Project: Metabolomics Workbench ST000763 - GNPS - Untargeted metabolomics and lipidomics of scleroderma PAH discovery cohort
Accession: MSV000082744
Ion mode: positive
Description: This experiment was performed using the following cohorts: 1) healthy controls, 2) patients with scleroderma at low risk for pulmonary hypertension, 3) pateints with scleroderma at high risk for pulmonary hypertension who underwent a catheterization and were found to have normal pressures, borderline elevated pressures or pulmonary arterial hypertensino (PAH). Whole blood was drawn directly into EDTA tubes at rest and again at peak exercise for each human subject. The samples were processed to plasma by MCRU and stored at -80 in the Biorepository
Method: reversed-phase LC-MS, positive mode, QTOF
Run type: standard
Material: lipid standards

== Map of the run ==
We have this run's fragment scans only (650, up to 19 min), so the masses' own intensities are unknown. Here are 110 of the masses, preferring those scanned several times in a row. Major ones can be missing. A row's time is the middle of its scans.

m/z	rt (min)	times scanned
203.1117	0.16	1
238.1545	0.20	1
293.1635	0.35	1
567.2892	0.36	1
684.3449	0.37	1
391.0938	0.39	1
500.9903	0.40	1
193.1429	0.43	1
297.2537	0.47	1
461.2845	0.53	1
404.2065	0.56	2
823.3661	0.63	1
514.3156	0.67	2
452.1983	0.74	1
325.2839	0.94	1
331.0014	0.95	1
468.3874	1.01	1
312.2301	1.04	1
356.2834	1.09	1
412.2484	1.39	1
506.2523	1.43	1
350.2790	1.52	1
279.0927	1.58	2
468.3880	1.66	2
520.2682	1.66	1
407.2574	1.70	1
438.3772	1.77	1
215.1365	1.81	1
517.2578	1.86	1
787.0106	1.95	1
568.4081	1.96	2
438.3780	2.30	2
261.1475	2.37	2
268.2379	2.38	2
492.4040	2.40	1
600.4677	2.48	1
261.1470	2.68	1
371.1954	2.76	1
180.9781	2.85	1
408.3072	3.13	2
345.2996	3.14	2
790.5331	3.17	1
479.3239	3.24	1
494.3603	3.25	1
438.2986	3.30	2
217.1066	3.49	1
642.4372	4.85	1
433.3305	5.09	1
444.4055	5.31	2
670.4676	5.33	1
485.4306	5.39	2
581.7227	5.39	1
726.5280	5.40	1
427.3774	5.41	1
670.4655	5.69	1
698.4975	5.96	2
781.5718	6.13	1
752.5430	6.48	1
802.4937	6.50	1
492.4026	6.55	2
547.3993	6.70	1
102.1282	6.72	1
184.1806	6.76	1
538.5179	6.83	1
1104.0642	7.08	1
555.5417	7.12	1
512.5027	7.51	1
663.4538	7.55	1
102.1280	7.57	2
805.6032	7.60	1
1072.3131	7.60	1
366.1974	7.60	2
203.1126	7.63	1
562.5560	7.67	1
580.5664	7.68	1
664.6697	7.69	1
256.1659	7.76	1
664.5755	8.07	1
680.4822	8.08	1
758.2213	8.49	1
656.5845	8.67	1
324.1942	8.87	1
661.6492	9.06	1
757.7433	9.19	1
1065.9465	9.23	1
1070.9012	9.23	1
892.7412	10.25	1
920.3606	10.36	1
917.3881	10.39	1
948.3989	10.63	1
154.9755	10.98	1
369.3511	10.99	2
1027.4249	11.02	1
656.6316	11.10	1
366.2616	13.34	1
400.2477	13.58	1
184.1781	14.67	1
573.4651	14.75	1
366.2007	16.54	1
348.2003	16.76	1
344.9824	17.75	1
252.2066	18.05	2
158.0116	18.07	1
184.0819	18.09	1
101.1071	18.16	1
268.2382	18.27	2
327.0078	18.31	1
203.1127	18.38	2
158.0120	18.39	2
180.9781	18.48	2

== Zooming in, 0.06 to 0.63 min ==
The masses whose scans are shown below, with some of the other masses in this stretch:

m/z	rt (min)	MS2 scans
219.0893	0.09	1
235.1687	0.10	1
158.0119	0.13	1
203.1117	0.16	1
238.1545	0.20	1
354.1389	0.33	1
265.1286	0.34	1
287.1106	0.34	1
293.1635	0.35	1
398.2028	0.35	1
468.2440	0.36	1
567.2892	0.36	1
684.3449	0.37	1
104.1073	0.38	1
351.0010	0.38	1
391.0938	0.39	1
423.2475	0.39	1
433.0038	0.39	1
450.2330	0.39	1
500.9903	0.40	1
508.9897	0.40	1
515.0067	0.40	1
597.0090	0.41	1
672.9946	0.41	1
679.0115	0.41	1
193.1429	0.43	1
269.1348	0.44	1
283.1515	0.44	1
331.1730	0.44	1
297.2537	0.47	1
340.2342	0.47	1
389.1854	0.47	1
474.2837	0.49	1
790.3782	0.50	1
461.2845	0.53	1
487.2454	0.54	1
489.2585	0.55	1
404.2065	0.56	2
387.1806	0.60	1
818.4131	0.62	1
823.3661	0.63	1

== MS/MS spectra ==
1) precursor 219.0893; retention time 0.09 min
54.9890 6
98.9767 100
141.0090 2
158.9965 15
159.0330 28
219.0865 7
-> Likely metal adduct ion.

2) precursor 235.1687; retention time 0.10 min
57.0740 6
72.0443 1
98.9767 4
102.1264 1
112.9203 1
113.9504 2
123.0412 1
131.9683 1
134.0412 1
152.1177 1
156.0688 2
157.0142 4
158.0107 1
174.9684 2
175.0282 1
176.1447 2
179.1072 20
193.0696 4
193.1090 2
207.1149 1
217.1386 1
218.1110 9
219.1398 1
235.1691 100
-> Mass differences fit C4H8 to 179.1072. The ion is C15H23O2+. A better scan would help confirm this.

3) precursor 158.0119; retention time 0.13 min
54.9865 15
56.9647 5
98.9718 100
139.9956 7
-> Likely inorganic or metal-containing ion.

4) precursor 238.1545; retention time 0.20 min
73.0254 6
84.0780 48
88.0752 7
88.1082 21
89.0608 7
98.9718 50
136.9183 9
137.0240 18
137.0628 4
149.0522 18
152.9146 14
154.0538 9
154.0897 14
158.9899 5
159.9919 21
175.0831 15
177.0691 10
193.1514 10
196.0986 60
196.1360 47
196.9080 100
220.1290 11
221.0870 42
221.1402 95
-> Best ion formula, uncertain: C12H20N3O2+. This ion alone may not settle the call.

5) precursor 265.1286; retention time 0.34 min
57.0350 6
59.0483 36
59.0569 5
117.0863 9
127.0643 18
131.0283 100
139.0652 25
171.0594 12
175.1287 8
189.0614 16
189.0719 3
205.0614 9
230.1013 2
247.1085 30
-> The ion is C11H21O7+. This ion alone may not settle the call. Much of the strong signal is not assigned to this ion.

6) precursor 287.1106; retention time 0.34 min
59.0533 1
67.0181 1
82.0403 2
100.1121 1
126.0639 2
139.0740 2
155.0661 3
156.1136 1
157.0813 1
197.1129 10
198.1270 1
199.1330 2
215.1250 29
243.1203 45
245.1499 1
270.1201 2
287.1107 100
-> C11H20NaO7+; most likely C11H20O7 as [M+Na]+. No structure assigned.
Candidates for C11H20O7 [M+Na]+, with the chance of each:
O=C(O)C(=O)OCCCOCCCOCCCO (in silico), p=9%
CC(O)COC(C)COC(C)COC(=O)C(=O)O (in silico), p=7%
not listed, p=84%

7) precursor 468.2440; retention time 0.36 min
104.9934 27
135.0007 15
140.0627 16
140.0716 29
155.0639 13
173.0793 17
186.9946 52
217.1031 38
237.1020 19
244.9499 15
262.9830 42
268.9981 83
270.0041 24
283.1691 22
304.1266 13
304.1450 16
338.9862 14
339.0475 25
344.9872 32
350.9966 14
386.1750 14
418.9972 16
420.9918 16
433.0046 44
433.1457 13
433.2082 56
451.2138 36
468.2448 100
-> Mass differences fit H2O + NH3 to 433.2082. The ion is C20H38NO11+. A better scan would help confirm this.

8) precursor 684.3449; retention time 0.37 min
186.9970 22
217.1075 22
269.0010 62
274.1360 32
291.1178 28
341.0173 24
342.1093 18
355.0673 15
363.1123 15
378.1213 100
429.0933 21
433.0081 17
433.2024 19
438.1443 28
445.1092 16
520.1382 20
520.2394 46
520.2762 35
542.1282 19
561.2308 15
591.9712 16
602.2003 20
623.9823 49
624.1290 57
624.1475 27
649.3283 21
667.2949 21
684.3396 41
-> The ion is C30H54NO16+. A better scan would help confirm this.

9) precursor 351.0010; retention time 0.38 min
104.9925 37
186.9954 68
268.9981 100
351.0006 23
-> Probably not a sample metabolite as such: salt cluster ion, C8H12O8Na5+.

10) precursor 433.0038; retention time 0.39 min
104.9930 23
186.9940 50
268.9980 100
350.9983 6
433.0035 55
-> Probably not a sample metabolite as such: salt cluster ion, C10H15O10Na6+.

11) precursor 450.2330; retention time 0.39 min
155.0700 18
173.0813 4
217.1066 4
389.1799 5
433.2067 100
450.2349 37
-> Mass differences fit NH3 to 433.2067. [M+NH4]+ of C20H32O10, probably 1,4,7,14,17,20-hexaoxacyclohexacosane-8,13,21,26-tetrone, O=C1CCCCC(=O)OCCOCCOC(=O)CCCCC(=O)OCCOCCO1.
Candidates for C20H32O10 [M+NH4]+, with the chance of each:
1,4,7,14,17,20-hexaoxacyclohexacosane-8,13,21,26-tetrone, O=C1CCCCC(=O)OCCOCCOC(=O)CCCCC(=O)OCCOCCO1, p=74%
not listed, p=26%

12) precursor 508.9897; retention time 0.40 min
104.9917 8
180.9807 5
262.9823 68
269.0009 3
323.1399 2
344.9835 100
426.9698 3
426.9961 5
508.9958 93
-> Likely inorganic or metal-containing ion.

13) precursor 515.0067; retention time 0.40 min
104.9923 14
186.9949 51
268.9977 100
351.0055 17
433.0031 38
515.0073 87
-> Probably not a sample metabolite as such: salt cluster ion, C12H18O12Na7+.

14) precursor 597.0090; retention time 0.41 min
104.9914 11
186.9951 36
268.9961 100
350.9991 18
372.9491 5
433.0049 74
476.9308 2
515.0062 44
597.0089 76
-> Probably not a sample metabolite as such: salt cluster ion, C14H21O14Na8+.

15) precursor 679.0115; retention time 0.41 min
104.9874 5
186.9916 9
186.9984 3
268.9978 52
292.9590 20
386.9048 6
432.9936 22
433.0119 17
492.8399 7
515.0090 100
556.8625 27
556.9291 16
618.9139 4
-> Probably not a sample metabolite as such: salt cluster ion, C16H24O16Na9+.

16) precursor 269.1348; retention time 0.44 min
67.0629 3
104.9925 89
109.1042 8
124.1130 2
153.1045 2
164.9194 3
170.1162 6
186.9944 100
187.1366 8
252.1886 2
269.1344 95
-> The ion is C12H22NaO5+. This ion alone may not settle the call.

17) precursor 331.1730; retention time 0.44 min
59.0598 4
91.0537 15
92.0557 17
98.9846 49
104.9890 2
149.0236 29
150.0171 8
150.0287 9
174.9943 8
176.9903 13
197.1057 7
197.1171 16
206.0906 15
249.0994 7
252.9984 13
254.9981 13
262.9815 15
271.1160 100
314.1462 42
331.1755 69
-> Mass differences fit NH3 to 314.1462. By mass alone: 91.0537 C7H7+. Candidate ion formulas, none certain: C15H24N4NaO3+, score 0.17.

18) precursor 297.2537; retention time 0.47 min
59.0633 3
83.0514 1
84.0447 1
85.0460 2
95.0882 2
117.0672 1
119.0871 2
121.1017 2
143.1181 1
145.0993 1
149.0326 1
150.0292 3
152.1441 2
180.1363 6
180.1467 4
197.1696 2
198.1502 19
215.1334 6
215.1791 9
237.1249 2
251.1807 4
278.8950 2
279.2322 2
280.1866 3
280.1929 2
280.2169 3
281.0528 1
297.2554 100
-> By mass alone: 152.1441 C10H18N+, 121.1017 C9H13+, 84.0447 C4H6NO+. Candidate ion formulas, none certain: C17H33N2O2+, score 0.09.

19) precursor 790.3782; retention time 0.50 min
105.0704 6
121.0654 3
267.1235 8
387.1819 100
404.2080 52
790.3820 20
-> C44H56NO12+; most likely C22H26O6 as [2M+NH4]+. No structure assigned. This ion alone may not settle the call.

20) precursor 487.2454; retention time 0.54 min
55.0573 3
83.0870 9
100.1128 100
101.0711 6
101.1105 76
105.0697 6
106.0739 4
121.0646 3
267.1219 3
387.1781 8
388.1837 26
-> By mass alone: 105.0697 C8H9+, 101.0711 C4H9N2O+, 100.1128 C6H14N+.

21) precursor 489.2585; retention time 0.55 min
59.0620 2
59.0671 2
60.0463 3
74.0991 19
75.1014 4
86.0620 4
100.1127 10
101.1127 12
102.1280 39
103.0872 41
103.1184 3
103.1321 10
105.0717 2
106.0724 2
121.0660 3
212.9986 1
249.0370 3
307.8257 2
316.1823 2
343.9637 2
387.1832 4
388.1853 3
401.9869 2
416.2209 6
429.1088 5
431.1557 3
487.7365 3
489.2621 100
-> By mass alone: 103.0872 C4H11N2O+, 102.1280 C6H16N+, 100.1127 C6H14N+.

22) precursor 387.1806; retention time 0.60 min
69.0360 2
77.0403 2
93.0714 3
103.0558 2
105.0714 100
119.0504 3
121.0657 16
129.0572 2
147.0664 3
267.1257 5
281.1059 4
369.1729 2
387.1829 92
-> The ion is C22H27O6+. A better scan would help confirm this.

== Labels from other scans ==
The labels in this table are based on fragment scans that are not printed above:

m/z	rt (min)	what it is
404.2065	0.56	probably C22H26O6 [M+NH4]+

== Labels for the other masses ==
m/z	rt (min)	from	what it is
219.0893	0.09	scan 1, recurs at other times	probably a metal adduct ion (perhaps background, or a peak's tail)
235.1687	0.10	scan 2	probably C15H23O2+
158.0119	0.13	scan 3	probably an inorganic or metal-containing ion
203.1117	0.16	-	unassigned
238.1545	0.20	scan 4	tentatively C12H20N3O2+
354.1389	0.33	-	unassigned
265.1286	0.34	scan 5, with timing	probably [M+H]+ of the molecule that gives 287.1106 (C11H20O7)
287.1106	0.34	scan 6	probably C11H20O7 [M+Na]+
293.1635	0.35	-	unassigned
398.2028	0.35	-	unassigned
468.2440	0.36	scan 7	probably C20H38NO11+
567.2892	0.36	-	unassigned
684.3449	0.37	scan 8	probably C30H54NO16+
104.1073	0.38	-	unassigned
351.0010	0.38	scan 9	probably a salt cluster ion
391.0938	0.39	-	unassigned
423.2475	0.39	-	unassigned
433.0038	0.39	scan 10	probably a salt cluster ion
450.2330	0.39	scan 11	likely 1,4,7,14,17,20-hexaoxacyclohexacosane-8,13,21,26-tetrone, C20H32O10 [M+NH4]+, usually a lab contaminant
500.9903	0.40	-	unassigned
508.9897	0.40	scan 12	probably an inorganic or metal-containing ion
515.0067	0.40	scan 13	probably a salt cluster ion
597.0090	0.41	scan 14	probably a salt cluster ion
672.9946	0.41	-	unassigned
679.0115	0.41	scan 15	probably a salt cluster ion
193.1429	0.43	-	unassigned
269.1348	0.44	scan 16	probably C12H22NaO5+
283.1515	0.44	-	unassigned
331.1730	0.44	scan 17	unassigned
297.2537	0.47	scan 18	unassigned
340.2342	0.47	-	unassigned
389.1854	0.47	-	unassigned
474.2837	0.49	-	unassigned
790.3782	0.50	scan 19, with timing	probably [2M+NH4]+ of the molecule that gives 404.2065 (C22H26O6)
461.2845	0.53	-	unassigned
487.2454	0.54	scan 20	unassigned
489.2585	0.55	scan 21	unassigned
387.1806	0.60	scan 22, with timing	probably [M+H]+ of the molecule that gives 404.2065 (C22H26O6)
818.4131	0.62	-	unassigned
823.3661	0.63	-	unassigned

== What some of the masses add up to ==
- At 0.34 min, 2 masses probably come from one molecule, C11H20O7: 287.1106 [M+Na]+ and 265.1286 [M+H]+.
- At 0.56 min, 3 masses probably come from one molecule, C22H26O6: 404.2065 [M+NH4]+, 387.1806 [M+H]+ and 790.3782 [2M+NH4]+.